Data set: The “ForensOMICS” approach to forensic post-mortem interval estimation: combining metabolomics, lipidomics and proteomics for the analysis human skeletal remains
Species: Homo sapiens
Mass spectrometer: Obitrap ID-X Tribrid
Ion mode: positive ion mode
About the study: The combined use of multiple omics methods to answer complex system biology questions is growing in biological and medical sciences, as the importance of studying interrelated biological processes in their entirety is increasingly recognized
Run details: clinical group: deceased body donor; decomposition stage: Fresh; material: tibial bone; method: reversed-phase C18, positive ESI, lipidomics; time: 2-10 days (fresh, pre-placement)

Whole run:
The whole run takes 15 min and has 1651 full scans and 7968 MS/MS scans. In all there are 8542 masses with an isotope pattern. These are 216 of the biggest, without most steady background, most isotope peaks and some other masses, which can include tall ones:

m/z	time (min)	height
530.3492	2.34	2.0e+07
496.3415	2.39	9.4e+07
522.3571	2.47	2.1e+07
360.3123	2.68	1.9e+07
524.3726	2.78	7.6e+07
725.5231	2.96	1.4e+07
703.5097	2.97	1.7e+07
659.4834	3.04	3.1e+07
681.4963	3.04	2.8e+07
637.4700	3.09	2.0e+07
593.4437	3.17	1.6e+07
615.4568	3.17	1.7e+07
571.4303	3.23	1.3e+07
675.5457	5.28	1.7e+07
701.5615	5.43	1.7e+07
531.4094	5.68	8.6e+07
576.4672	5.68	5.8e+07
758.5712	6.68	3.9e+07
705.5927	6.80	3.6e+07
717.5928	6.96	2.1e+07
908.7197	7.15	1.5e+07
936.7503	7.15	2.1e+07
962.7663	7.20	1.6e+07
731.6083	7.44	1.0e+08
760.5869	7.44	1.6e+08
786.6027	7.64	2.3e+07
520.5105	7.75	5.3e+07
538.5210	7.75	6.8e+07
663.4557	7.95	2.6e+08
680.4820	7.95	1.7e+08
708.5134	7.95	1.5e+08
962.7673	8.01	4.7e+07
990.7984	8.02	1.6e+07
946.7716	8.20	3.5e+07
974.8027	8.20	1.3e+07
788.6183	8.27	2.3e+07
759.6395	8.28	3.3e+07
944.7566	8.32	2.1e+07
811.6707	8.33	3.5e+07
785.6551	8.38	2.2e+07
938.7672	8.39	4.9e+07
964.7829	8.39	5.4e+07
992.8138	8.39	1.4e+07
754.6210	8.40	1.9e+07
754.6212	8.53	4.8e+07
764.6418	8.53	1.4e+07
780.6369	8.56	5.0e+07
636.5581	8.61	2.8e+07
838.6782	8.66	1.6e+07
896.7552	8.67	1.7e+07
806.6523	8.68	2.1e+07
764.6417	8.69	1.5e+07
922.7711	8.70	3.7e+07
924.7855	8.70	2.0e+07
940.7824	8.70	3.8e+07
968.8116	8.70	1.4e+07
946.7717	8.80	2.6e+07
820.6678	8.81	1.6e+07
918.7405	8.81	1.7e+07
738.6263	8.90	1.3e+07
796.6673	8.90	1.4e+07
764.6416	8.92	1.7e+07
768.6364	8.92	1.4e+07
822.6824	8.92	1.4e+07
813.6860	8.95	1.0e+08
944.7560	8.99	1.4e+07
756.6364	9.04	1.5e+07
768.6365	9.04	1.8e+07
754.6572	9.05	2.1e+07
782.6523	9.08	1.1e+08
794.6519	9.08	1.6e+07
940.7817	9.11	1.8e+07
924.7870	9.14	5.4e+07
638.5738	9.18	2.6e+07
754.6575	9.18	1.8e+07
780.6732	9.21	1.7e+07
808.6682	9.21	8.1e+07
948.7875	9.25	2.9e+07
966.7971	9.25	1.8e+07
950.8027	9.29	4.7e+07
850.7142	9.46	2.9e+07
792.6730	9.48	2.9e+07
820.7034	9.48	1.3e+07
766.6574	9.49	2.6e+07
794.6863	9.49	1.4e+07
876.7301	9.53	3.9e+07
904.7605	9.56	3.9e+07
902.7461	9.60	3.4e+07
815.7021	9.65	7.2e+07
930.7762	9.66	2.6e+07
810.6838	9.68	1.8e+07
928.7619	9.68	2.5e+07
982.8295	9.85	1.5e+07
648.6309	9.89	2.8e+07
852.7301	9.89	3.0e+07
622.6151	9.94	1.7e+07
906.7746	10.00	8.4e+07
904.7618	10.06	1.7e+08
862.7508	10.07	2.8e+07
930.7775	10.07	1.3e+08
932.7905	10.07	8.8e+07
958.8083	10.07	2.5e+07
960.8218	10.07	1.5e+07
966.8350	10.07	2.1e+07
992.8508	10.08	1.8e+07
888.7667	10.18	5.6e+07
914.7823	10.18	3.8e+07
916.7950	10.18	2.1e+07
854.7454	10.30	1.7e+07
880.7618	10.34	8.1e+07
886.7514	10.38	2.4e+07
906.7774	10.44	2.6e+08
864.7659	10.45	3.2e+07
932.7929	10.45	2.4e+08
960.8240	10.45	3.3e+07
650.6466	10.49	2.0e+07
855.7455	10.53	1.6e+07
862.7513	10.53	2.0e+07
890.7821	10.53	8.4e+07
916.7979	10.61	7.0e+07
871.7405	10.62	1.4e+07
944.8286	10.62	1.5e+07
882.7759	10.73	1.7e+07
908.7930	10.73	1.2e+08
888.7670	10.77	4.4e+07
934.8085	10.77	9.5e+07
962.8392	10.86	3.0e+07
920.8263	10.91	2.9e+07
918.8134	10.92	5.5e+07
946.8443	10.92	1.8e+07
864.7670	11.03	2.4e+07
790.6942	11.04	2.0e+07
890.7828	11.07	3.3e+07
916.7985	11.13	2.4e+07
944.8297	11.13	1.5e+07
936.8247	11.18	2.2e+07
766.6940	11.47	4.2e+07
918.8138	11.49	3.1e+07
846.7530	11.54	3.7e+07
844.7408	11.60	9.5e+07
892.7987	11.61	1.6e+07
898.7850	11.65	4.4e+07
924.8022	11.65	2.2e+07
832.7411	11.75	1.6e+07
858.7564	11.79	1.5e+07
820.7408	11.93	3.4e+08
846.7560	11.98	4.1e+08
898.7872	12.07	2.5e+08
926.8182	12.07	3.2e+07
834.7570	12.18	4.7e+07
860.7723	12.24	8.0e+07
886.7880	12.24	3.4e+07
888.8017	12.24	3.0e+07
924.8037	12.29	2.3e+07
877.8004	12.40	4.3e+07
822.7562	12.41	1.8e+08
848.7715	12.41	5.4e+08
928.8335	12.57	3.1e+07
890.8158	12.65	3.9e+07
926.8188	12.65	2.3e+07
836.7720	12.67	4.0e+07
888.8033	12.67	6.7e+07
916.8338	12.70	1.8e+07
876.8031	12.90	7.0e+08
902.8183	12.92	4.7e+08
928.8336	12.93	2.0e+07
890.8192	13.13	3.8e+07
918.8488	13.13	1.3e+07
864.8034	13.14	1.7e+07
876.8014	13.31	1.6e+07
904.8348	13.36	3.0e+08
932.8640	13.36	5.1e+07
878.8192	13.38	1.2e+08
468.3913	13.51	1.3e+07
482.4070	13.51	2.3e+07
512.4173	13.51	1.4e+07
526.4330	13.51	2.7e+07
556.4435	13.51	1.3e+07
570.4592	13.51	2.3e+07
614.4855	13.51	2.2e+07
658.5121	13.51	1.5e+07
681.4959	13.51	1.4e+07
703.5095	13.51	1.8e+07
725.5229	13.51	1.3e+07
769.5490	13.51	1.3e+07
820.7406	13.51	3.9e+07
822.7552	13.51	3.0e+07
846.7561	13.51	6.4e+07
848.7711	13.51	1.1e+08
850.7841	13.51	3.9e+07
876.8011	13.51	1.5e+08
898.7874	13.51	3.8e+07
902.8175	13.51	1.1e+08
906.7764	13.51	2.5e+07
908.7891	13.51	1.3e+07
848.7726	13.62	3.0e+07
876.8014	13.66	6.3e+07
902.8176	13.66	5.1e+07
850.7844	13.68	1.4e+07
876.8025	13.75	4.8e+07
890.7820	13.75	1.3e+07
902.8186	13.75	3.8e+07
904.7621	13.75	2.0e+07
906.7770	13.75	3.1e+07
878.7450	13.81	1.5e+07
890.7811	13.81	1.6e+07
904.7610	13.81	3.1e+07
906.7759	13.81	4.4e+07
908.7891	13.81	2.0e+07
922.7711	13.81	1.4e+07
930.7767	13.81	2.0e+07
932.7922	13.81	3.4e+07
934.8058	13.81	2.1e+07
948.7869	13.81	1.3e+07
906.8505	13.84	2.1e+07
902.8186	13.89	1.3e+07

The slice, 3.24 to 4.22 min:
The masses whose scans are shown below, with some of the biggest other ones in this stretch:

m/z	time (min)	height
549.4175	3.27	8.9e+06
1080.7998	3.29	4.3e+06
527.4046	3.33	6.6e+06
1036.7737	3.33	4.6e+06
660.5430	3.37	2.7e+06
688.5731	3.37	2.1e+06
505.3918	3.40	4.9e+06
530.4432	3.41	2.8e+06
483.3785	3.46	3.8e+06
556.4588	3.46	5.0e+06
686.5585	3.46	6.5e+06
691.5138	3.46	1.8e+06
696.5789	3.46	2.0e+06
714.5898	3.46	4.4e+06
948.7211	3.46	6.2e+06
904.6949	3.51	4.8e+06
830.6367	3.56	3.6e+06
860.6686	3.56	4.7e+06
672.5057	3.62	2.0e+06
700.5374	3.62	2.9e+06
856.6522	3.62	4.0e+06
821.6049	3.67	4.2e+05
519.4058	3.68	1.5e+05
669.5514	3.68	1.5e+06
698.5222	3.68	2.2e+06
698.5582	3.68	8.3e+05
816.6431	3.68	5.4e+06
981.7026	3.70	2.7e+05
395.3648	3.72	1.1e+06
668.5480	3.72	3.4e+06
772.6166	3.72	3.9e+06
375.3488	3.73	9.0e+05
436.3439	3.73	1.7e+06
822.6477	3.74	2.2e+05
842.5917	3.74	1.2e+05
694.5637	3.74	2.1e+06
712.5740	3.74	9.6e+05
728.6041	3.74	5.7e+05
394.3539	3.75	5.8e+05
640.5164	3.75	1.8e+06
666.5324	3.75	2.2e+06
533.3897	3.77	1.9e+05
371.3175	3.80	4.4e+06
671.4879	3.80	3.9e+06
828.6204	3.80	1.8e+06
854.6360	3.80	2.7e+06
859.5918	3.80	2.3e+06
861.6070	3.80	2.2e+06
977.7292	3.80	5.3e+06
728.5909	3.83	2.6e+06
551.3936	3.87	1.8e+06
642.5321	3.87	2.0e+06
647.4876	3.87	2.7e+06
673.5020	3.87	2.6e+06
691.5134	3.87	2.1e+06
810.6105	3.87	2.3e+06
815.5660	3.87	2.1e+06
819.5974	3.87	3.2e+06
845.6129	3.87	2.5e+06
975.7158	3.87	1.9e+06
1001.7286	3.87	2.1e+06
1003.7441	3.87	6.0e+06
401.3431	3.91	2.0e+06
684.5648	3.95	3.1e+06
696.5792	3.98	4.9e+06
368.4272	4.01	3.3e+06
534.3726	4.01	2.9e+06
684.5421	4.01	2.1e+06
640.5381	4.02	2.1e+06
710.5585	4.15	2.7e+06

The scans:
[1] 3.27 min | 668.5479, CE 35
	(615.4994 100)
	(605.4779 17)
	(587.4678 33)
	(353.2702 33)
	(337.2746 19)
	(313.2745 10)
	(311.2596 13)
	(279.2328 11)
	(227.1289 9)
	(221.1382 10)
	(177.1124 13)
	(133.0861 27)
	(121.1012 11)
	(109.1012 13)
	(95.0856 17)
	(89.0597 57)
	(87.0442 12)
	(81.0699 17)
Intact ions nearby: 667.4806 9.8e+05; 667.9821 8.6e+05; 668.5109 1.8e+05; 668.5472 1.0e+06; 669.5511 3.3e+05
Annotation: Ion C39H74NO7+, likely [M+NH4]+ of C39H70O7; structure open. (p = 0.84) The spectrum may be mixed.
Annotated peaks:
  m/z 81.0699 C6H9+
  m/z 87.0442 C4H7O2+
  m/z 95.0856 C7H11+
  m/z 109.1012 C8H13+
  m/z 227.1289 C12H19O4+
  m/z 279.2328 C18H31O2+
  m/z 311.2596 C19H35O3+
  m/z 313.2745 C19H37O3+
  m/z 337.2746 C21H37O3+
  m/z 353.2702 C21H37O4+
  m/z 587.4678 C37H63O5+
  m/z 605.4779 C37H65O6+
  m/z 615.4994 C39H67O5+ loss of 2 H2O + NH3

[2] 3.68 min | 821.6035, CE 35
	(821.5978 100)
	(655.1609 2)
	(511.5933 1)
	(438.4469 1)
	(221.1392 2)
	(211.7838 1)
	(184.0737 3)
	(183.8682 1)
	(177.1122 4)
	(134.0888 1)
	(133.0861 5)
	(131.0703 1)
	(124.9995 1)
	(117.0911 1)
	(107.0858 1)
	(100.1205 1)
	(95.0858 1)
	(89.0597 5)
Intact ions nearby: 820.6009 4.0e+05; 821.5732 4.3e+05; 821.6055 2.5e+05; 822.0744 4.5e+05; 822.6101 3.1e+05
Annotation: Fragments with one fitting formula: 133.0861 C6H13O3+, 131.0703 C6H11O3+, 117.0911 C6H13O2+, 107.0858 C8H11+, 95.0858 C7H11+, 89.0597 C4H9O2+. Possible markers: 133.0861 (polyethylene glycol unit), 89.0597 (polyethylene glycol unit). No confident formula. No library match. The spectrum may be mixed.

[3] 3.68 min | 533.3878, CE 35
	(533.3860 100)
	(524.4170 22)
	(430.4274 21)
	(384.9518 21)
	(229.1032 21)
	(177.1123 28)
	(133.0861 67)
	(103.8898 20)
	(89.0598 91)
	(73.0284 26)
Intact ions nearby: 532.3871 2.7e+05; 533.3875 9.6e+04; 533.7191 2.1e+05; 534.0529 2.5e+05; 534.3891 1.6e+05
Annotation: Fragments with one fitting formula: 133.0861 C6H13O3+, 89.0598 C4H9O2+, 73.0284 C3H5O2+. Possible markers: 133.0861 (polyethylene glycol unit), 89.0598 (polyethylene glycol unit). No confident formula. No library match. The spectrum may be mixed.

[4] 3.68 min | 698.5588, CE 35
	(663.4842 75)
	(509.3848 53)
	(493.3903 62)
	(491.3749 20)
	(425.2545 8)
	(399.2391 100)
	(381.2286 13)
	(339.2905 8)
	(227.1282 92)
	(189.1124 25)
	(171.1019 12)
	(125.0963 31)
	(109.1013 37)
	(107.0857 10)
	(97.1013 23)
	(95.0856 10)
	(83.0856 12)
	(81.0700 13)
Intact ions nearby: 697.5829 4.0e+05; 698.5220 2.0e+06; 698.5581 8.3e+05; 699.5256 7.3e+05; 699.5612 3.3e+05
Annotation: Fragments with one fitting formula: 171.1019 C9H15O3+, 125.0963 C8H13O+, 109.1013 C8H13+, 107.0857 C8H11+, 97.1013 C7H13+, 95.0856 C7H11+, 83.0856 C6H11+, 81.0700 C6H9+. No confident formula. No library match. The spectrum may be mixed.

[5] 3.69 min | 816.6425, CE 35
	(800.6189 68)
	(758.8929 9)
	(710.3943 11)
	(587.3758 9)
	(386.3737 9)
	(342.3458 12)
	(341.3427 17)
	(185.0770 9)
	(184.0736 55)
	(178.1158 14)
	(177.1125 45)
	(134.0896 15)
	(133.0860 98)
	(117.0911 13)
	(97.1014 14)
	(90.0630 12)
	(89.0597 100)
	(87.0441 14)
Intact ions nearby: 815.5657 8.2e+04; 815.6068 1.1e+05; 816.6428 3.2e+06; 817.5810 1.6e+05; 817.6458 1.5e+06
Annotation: Fragments with one fitting formula: 133.0860 C6H13O3+, 117.0911 C6H13O2+, 97.1014 C7H13+, 89.0597 C4H9O2+, 87.0441 C4H7O2+. Possible markers: 133.0860 (polyethylene glycol unit), 89.0597 (polyethylene glycol unit). No confident formula. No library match.

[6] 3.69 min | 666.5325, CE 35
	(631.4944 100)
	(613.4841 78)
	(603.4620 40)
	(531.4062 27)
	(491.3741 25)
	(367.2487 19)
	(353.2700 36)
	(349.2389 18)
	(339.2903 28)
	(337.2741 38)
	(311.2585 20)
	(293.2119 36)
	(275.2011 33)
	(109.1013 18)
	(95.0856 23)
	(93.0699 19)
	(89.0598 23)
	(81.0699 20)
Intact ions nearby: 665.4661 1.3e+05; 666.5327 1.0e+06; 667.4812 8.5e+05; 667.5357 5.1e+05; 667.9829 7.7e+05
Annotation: Ion formula probably C39H72NO7+.
Annotated peaks:
  m/z 81.0699 C6H9+
  m/z 93.0699 C7H9+
  m/z 95.0856 C7H11+
  m/z 109.1013 C8H13+
  m/z 275.2011 C18H27O2+
  m/z 293.2119 C18H29O3+
  m/z 311.2585 C19H35O3+
  m/z 337.2741 C21H37O3+
  m/z 339.2903 C21H39O3+
  m/z 349.2389 C21H33O4+
  m/z 353.2700 C21H37O4+
  m/z 367.2487 C21H35O5+
  m/z 491.3741 C30H51O5+ loss of C9H21NO2
  m/z 603.4620 C37H63O6+
  m/z 613.4841 C39H65O5+ loss of 2 H2O + NH3
  m/z 631.4944 C39H67O6+ loss of H2O + NH3

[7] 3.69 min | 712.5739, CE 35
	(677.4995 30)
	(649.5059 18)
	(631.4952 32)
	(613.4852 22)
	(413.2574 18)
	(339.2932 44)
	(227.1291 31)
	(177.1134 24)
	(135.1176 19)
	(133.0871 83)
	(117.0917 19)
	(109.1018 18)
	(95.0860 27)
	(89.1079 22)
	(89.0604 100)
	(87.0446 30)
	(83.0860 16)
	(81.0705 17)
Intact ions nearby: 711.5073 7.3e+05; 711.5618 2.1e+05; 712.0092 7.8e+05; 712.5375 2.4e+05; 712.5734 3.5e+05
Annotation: Fragments with one fitting formula: 117.0917 C6H13O2+, 109.1018 C8H13+, 95.0860 C7H11+, 89.1079 C4H13N2+, 89.0604 C4H9O2+, 87.0446 C4H7O2+, 83.0860 C6H11+, 81.0705 C6H9+. Possible markers: 89.0604 (polyethylene glycol unit). No confident formula. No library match. The spectrum may be mixed.

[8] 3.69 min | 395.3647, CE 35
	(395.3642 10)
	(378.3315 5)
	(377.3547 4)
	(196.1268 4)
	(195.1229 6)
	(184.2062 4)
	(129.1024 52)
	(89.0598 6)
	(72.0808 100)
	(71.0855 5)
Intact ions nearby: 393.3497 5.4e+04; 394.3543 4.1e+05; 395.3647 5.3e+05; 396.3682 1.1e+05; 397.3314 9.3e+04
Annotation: Formula only (level 4): ion C24H47N2O2+; adduct uncertain.
Annotated peaks:
  m/z 71.0855 C5H11+
  m/z 72.0808 C4H10N+
  m/z 129.1024 C6H13N2O+
  m/z 184.2062 C12H26N+
  m/z 395.3642 precursor

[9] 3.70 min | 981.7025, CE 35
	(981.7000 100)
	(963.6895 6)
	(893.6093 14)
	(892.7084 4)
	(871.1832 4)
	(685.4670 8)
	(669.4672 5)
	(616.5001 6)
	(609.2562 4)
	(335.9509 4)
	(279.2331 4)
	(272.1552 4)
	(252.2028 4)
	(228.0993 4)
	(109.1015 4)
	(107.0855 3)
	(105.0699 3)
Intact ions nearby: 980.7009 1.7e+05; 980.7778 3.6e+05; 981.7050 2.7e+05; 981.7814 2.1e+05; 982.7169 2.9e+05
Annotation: Neutral losses: H2O to 963.6895. Fragments with one fitting formula: 109.1015 C8H13+, 107.0855 C8H11+, 105.0699 C8H9+. No confident formula. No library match.

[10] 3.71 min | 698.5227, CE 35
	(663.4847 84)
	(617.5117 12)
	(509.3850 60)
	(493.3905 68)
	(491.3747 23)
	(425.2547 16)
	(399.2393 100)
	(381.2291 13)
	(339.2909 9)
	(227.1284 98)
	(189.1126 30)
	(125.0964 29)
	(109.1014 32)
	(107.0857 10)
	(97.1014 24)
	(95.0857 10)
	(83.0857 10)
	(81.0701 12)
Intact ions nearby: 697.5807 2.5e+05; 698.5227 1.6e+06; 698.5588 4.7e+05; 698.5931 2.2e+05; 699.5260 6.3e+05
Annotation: Ion formula probably C39H72NO9+.
Annotated peaks:
  m/z 81.0701 C6H9+
  m/z 83.0857 C6H11+
  m/z 95.0857 C7H11+
  m/z 97.1014 C7H13+
  m/z 107.0857 C8H11+
  m/z 109.1014 C8H13+
  m/z 125.0964 C8H13O+
  m/z 189.1126 C9H17O4+
  m/z 227.1284 C12H19O4+
  m/z 339.2909 C21H39O3+
  m/z 381.2291 C21H33O6+
  m/z 399.2393 C21H35O7+
  m/z 425.2547 C23H37O7+
  m/z 491.3747 C30H51O5+
  m/z 493.3905 C30H53O5+
  m/z 509.3850 C30H53O6+ loss of C9H19NO3
  m/z 663.4847 C39H67O8+ loss of H2O + NH3

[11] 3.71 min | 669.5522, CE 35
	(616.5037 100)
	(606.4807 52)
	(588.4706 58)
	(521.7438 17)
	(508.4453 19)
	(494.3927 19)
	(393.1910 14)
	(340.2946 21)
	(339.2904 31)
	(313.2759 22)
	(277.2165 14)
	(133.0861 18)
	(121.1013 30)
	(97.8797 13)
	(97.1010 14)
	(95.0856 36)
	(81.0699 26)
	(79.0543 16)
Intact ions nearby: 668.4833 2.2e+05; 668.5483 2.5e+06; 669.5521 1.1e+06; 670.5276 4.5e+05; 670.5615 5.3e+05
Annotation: Ion formula probably C39H74NO7+. The selected precursor is its M+1 isotope peak.

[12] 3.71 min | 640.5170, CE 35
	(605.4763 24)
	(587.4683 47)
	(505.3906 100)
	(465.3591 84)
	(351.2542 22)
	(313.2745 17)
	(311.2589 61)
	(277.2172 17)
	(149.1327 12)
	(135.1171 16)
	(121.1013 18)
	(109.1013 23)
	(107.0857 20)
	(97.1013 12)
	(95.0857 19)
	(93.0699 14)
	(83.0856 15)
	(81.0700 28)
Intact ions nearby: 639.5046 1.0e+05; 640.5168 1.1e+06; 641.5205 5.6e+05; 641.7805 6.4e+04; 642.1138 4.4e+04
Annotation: Ion formula probably C37H70NO7+. (p = 0.63).
Annotated peaks:
  m/z 81.0700 C6H9+
  m/z 83.0856 C6H11+
  m/z 93.0699 C7H9+
  m/z 95.0857 C7H11+
  m/z 97.1013 C7H13+
  m/z 107.0857 C8H11+
  m/z 109.1013 C8H13+
  m/z 149.1327 C11H17+
  m/z 277.2172 C18H29O2+
  m/z 311.2589 C19H35O3+
  m/z 313.2745 C19H37O3+
  m/z 351.2542 C21H35O4+
  m/z 465.3591 C28H49O5+ loss of C9H21NO2
  m/z 587.4683 C37H63O5+ loss of 2 H2O + NH3
  m/z 605.4763 C37H65O6+ loss of H2O + NH3

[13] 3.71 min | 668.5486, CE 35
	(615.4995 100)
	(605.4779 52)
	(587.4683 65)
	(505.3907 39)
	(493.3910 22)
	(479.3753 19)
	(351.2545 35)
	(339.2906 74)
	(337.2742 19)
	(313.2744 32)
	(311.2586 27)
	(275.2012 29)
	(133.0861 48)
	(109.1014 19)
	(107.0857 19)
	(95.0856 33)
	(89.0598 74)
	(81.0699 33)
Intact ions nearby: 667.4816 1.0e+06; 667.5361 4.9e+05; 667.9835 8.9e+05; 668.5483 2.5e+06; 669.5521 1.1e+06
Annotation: Ion C39H74NO7+, likely [M+NH4]+ of C39H70O7; structure open. (p = 0.83).
Annotated peaks:
  m/z 81.0699 C6H9+
  m/z 95.0856 C7H11+
  m/z 107.0857 C8H11+
  m/z 109.1014 C8H13+
  m/z 275.2012 C18H27O2+
  m/z 311.2586 C19H35O3+
  m/z 313.2744 C19H37O3+
  m/z 337.2742 C21H37O3+
  m/z 339.2906 C21H39O3+
  m/z 351.2545 C21H35O4+
  m/z 479.3753 C29H51O5+ loss of C10H23NO2
  m/z 493.3910 C30H53O5+ loss of C9H21NO2
  m/z 587.4683 C37H63O5+
  m/z 605.4779 C37H65O6+
  m/z 615.4995 C39H67O5+ loss of 2 H2O + NH3

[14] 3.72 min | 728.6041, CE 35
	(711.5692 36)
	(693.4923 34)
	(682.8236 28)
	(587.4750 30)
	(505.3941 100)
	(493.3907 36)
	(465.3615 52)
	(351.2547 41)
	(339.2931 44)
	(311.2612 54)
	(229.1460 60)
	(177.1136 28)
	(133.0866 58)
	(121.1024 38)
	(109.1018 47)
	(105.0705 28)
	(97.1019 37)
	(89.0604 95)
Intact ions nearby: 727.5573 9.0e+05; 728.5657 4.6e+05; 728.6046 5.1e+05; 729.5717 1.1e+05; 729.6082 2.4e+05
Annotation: Ion formula probably C42H82NO8+. This spectrum alone may not be enough to confirm it. (p = 0.52) The spectrum may be mixed.
Annotated peaks:
  m/z 97.1019 C7H13+
  m/z 105.0705 C8H9+
  m/z 109.1018 C8H13+
  m/z 229.1460 C15H19NO+•
  m/z 311.2612 C22H33N+•
  m/z 339.2931 C24H37N+•
  m/z 351.2547 C21H35O4+

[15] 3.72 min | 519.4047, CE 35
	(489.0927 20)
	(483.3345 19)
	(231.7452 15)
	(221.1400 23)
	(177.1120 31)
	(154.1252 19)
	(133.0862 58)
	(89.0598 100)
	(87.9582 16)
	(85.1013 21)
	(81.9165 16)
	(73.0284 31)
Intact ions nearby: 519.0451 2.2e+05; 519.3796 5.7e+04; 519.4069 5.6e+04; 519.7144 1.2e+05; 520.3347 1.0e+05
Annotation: Fragments with one fitting formula: 133.0862 C6H13O3+, 89.0598 C4H9O2+, 85.1013 C6H13+, 73.0284 C3H5O2+. Possible markers: 133.0862 (polyethylene glycol unit), 89.0598 (polyethylene glycol unit). No confident formula. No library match. The spectrum may be mixed.

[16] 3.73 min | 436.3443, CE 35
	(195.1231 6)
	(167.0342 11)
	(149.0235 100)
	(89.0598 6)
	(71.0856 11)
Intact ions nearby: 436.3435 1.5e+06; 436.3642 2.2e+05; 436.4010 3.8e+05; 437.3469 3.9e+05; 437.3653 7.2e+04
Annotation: Ion C26H46NO4+, likely [M+NH4]+ of C26H42O4; structure open. (p = 0.80). Likely class: Benzene and substituted derivatives.
Annotated peaks:
  m/z 71.0856 C5H11+
  m/z 149.0235 C8H5O3+
  m/z 167.0342 C8H7O4+
Candidates for C26H42O4 [M+NH4]+, with the chance of each:
  Dinonyl phthalate, CCCCCCCCCOC(=O)c1ccccc1C(=O)OCCCCCCCCC (0.10)
  dinonan-2-yl benzene-1,3-dicarboxylate, CCCCCCCC(C)OC(=O)c1cccc(C(=O)OC(C)CCCCCCC)c1 (0.03)
  Di(2,6-dimethyl-4-heptyl) phthalate, CC(C)CC(CC(C)C)OC(=O)c1ccccc1C(=O)OC(CC(C)C)CC(C)C (0.03)
  something else (0.84)

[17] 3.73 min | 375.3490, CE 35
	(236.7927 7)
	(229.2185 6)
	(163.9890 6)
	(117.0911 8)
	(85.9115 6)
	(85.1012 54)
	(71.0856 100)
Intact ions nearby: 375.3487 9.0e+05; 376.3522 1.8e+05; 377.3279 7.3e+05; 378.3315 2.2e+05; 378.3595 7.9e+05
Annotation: Ion formula probably C22H47O4+. This scan alone may not settle the call. (p = 0.83).
Annotated peaks:
  m/z 71.0856 C5H11+
  m/z 85.1012 C6H13+
  m/z 117.0911 C6H13O2+

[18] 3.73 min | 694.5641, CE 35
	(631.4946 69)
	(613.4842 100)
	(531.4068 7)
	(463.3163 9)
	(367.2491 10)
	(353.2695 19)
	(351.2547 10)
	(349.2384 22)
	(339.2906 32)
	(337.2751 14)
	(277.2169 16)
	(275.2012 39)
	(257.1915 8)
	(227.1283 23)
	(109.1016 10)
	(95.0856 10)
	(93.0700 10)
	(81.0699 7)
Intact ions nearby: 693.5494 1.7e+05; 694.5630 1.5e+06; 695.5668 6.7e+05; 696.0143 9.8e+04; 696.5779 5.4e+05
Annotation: Level 4: C41H75NO7 | [M+H]+.
Annotated peaks:
  m/z 81.0699 C6H9+
  m/z 93.0700 C7H9+
  m/z 95.0856 C7H11+
  m/z 109.1016 C8H13+
  m/z 227.1283 C12H19O4+
  m/z 275.2012 C18H27O2+
  m/z 277.2169 C18H29O2+
  m/z 337.2751 C21H37O3+
  m/z 339.2906 C21H39O3+
  m/z 349.2384 C21H33O4+
  m/z 351.2547 C21H35O4+
  m/z 353.2695 C21H37O4+
  m/z 367.2491 C21H35O5+
  m/z 613.4842 C39H65O5+
  m/z 631.4946 C39H67O6+

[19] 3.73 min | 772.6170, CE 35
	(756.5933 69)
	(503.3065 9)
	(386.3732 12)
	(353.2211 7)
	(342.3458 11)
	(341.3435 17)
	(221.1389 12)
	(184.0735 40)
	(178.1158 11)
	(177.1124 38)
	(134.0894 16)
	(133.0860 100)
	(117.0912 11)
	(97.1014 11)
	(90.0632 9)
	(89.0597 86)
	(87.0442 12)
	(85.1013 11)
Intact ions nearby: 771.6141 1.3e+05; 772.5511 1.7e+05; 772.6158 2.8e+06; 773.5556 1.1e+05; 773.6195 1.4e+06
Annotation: Fragments with one fitting formula: 133.0860 C6H13O3+, 117.0912 C6H13O2+, 97.1014 C7H13+, 89.0597 C4H9O2+, 87.0442 C4H7O2+, 85.1013 C6H13+. Possible markers: 133.0860 (polyethylene glycol unit), 89.0597 (polyethylene glycol unit). No confident formula. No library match.

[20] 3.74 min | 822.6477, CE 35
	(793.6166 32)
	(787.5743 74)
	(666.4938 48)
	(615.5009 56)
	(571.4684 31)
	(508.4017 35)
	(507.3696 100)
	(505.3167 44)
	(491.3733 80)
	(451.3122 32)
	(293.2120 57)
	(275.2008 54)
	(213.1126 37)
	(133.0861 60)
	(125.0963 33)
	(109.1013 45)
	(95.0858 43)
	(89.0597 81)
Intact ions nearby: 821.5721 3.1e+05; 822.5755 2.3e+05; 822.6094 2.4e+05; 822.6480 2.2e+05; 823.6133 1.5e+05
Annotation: Fragments with one fitting formula: 133.0861 C6H13O3+, 125.0963 C8H13O+, 109.1013 C8H13+, 95.0858 C7H11+, 89.0597 C4H9O2+. Possible markers: 133.0861 (polyethylene glycol unit), 89.0597 (polyethylene glycol unit). No confident formula. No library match. The spectrum may be mixed.

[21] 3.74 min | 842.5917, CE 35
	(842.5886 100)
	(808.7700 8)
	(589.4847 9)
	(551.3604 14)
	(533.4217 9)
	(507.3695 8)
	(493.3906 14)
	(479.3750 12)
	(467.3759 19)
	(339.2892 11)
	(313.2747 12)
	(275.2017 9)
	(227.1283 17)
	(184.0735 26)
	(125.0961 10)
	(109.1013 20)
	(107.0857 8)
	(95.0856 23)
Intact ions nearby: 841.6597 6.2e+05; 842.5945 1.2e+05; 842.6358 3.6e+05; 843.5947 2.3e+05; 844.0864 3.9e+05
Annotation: Fragments with one fitting formula: 125.0961 C8H13O+, 109.1013 C8H13+, 107.0857 C8H11+, 95.0856 C7H11+. No confident formula. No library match. The spectrum may be mixed.

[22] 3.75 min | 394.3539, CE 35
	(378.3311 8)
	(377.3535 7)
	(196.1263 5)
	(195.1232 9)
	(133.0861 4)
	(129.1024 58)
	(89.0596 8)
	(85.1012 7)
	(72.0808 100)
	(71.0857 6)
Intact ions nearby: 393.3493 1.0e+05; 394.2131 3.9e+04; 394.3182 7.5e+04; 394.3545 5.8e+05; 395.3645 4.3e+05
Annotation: Ion formula probably C21H48NO5+. This spectrum alone may not be enough to confirm it. (p = 0.78).
Annotated peaks:
  m/z 71.0857 C5H11+
  m/z 85.1012 C6H13+
  m/z 195.1232 C8H19O5+ loss of C13H29N

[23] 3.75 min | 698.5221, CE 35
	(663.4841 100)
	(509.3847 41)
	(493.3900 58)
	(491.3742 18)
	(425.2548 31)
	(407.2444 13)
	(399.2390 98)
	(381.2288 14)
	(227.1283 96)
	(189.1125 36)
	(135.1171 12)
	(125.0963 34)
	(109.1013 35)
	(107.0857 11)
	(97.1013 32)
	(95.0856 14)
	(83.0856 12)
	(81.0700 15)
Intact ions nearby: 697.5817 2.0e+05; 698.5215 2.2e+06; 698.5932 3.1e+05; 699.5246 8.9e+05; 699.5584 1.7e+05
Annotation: Ion formula probably C39H72NO9+. (p = 0.78).
Annotated peaks:
  m/z 81.0700 C6H9+
  m/z 83.0856 C6H11+
  m/z 95.0856 C7H11+
  m/z 97.1013 C7H13+
  m/z 107.0857 C8H11+
  m/z 109.1013 C8H13+
  m/z 125.0963 C8H13O+
  m/z 189.1125 C9H17O4+
  m/z 227.1283 C12H19O4+
  m/z 381.2288 C21H33O6+
  m/z 399.2390 C21H35O7+
  m/z 425.2548 C23H37O7+
  m/z 491.3742 C30H51O5+
  m/z 493.3900 C30H53O5+
  m/z 509.3847 C30H53O6+ loss of C9H19NO3
  m/z 663.4841 C39H67O8+ loss of H2O + NH3

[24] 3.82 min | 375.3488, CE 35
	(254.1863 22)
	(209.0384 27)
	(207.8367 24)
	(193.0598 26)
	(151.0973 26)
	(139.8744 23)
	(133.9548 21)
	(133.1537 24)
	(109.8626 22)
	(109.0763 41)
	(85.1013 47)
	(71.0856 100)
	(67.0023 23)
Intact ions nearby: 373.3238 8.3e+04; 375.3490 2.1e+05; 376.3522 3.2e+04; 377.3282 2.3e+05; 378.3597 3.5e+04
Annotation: Ion formula probably C22H47O4+. This scan alone may not settle the call.

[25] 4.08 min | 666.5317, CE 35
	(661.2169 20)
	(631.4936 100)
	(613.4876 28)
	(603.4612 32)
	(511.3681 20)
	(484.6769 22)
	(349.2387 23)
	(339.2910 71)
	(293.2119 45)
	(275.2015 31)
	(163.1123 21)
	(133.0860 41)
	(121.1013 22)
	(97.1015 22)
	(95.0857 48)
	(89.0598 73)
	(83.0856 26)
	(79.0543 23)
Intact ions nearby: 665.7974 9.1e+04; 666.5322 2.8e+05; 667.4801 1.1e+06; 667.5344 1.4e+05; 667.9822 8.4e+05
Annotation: Ion formula probably C39H72NO7+. This scan alone may not settle the call. (p = 0.69).
Annotated peaks:
  m/z 79.0543 C6H7+
  m/z 83.0856 C6H11+
  m/z 95.0857 C7H11+
  m/z 97.1015 C7H13+
  m/z 163.1123 C11H15O+
  m/z 275.2015 C18H27O2+
  m/z 293.2119 C18H29O3+
  m/z 339.2910 C21H39O3+
  m/z 349.2387 C21H33O4+
  m/z 603.4612 C37H63O6+
  m/z 631.4936 C39H67O6+ loss of H2O + NH3
Candidates for C39H68O7 [M+NH4]+, with the chance of each:
  Uvaricin, CCCCCCCCCCC(OC(C)=O)C1CCC(C2CCC(C(O)CCCCCCCCCCCCC3=CC(C)OC3=O)O2)O1 (0.20)
  something else (0.80)

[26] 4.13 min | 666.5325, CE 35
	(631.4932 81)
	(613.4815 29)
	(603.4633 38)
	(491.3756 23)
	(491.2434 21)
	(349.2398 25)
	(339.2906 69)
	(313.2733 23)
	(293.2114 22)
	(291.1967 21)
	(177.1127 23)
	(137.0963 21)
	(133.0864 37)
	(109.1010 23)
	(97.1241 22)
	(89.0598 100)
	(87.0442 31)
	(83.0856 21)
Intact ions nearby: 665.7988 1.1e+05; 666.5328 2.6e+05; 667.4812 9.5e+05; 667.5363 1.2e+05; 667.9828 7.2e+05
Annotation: Ion formula probably C39H72NO7+. (p = 0.61).
Annotated peaks:
  m/z 83.0856 C6H11+
  m/z 87.0442 C4H7O2+
  m/z 109.1010 C8H13+
  m/z 137.0963 C9H13O+
  m/z 291.1967 C18H27O3+
  m/z 293.2114 C18H29O3+
  m/z 313.2733 C19H37O3+
  m/z 339.2906 C21H39O3+
  m/z 349.2398 C24H31NO+•
  m/z 491.3756 C30H51O5+ loss of C9H21NO2
  m/z 603.4633 C37H63O6+
  m/z 613.4815 C39H65O5+ loss of 2 H2O + NH3
  m/z 631.4932 C39H67O6+ loss of H2O + NH3

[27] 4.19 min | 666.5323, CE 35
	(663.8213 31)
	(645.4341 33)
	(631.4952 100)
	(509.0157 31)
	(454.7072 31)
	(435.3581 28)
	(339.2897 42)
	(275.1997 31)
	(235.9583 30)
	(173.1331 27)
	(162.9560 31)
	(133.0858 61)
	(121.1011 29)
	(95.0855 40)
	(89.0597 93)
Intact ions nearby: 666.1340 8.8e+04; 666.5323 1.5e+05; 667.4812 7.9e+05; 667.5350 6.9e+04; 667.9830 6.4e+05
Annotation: Ion formula probably C39H72NO7+. (p = 0.62).
Annotated peaks:
  m/z 95.0855 C7H11+
  m/z 173.1331 C13H17+
  m/z 275.1997 C18H27O2+
  m/z 339.2897 C21H39O3+
  m/z 631.4952 C39H67O6+ loss of H2O + NH3
Candidates for C39H68O7 [M+NH4]+, with the chance of each:
  Uvaricin, CCCCCCCCCCC(OC(C)=O)C1CCC(C2CCC(C(O)CCCCCCCCCCCCC3=CC(C)OC3=O)O2)O1 (0.32)
  something else (0.68)

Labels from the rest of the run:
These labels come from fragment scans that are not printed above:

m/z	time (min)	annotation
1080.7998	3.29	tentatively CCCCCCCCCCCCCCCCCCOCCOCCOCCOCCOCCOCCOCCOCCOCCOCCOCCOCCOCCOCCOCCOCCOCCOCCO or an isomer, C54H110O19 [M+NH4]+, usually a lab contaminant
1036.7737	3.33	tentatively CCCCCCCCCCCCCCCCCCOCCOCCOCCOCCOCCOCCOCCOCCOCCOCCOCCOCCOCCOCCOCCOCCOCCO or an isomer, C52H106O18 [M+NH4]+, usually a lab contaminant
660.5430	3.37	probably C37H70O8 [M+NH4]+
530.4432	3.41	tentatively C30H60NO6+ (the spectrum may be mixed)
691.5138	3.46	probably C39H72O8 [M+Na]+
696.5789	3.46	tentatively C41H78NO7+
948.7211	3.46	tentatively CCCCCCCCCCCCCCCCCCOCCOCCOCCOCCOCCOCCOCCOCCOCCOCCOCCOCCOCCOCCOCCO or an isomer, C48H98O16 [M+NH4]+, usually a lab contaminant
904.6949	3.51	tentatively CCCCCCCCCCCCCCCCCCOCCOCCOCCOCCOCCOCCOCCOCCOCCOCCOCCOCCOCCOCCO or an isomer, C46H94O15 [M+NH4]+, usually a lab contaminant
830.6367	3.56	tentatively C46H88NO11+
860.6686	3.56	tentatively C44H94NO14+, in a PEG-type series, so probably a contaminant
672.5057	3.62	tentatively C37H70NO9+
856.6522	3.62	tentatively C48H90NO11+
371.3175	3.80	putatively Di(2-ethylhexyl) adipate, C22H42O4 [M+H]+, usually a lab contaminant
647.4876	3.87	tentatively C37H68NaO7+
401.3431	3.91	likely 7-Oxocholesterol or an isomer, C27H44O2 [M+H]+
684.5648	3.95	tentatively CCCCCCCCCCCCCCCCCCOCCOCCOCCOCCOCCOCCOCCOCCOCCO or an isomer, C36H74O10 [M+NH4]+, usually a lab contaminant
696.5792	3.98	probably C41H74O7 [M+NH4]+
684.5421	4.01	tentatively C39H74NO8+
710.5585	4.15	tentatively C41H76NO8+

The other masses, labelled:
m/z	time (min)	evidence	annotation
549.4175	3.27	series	probably an ethoxylated polymer, one of a series with steps of C2H4O
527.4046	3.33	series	probably an ethoxylated polymer, one of a series with steps of C2H4O
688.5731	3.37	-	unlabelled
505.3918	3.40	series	probably an ethoxylated polymer, one of a series with steps of C2H4O
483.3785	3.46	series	probably an ethoxylated polymer, one of a series with steps of C2H4O
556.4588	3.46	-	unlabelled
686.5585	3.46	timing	probably [M+NH4]+ of the molecule that gives 691.5138 (C39H72O8)
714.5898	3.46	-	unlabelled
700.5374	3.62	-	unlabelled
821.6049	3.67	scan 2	unlabelled
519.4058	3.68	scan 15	unlabelled
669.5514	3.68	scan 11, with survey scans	probably an isotope peak of 668.5480
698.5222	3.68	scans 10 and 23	tentatively C39H72NO9+
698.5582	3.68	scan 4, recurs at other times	unlabelled (perhaps background, or a peak's tail)
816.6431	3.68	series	probably an ethoxylated polymer, one of a series with steps of C2H4O
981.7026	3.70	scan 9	unlabelled
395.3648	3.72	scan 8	C24H47N2O2+
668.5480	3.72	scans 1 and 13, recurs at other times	probably C39H70O7 [M+NH4]+ (the spectrum may be mixed) (perhaps background, or a peak's tail)
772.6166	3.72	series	probably an ethoxylated polymer, one of a series with steps of C2H4O
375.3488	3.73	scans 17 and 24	tentatively C22H47O4+
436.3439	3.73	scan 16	probably C26H42O4 [M+NH4]+
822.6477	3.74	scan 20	unlabelled
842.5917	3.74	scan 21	unlabelled
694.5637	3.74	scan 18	probably C41H75NO7 [M+H]+
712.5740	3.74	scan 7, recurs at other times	unlabelled (perhaps background, or a peak's tail)
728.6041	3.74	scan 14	tentatively C42H82NO8+ (the spectrum may be mixed)
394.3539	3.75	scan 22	tentatively C21H48NO5+
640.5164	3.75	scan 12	tentatively C37H70NO7+
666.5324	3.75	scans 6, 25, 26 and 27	tentatively C39H72NO7+
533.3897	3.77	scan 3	unlabelled
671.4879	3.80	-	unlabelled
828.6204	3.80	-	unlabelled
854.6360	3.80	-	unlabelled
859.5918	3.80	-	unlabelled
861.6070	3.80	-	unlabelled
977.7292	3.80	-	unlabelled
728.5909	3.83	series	probably an ethoxylated polymer, one of a series with steps of C2H4O
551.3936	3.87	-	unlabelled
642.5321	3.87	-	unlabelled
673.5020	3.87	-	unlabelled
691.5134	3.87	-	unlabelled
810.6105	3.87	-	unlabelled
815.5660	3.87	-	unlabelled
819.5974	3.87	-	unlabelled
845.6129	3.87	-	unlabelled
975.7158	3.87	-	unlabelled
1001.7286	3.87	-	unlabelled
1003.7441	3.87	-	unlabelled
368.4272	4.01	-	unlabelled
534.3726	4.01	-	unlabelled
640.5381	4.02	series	probably an ethoxylated polymer, one of a series with steps of C2H4O

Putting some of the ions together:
- At 3.46 min, 2 masses probably come from one molecule, C39H72O8: 691.5138 [M+Na]+ and 686.5585 [M+NH4]+.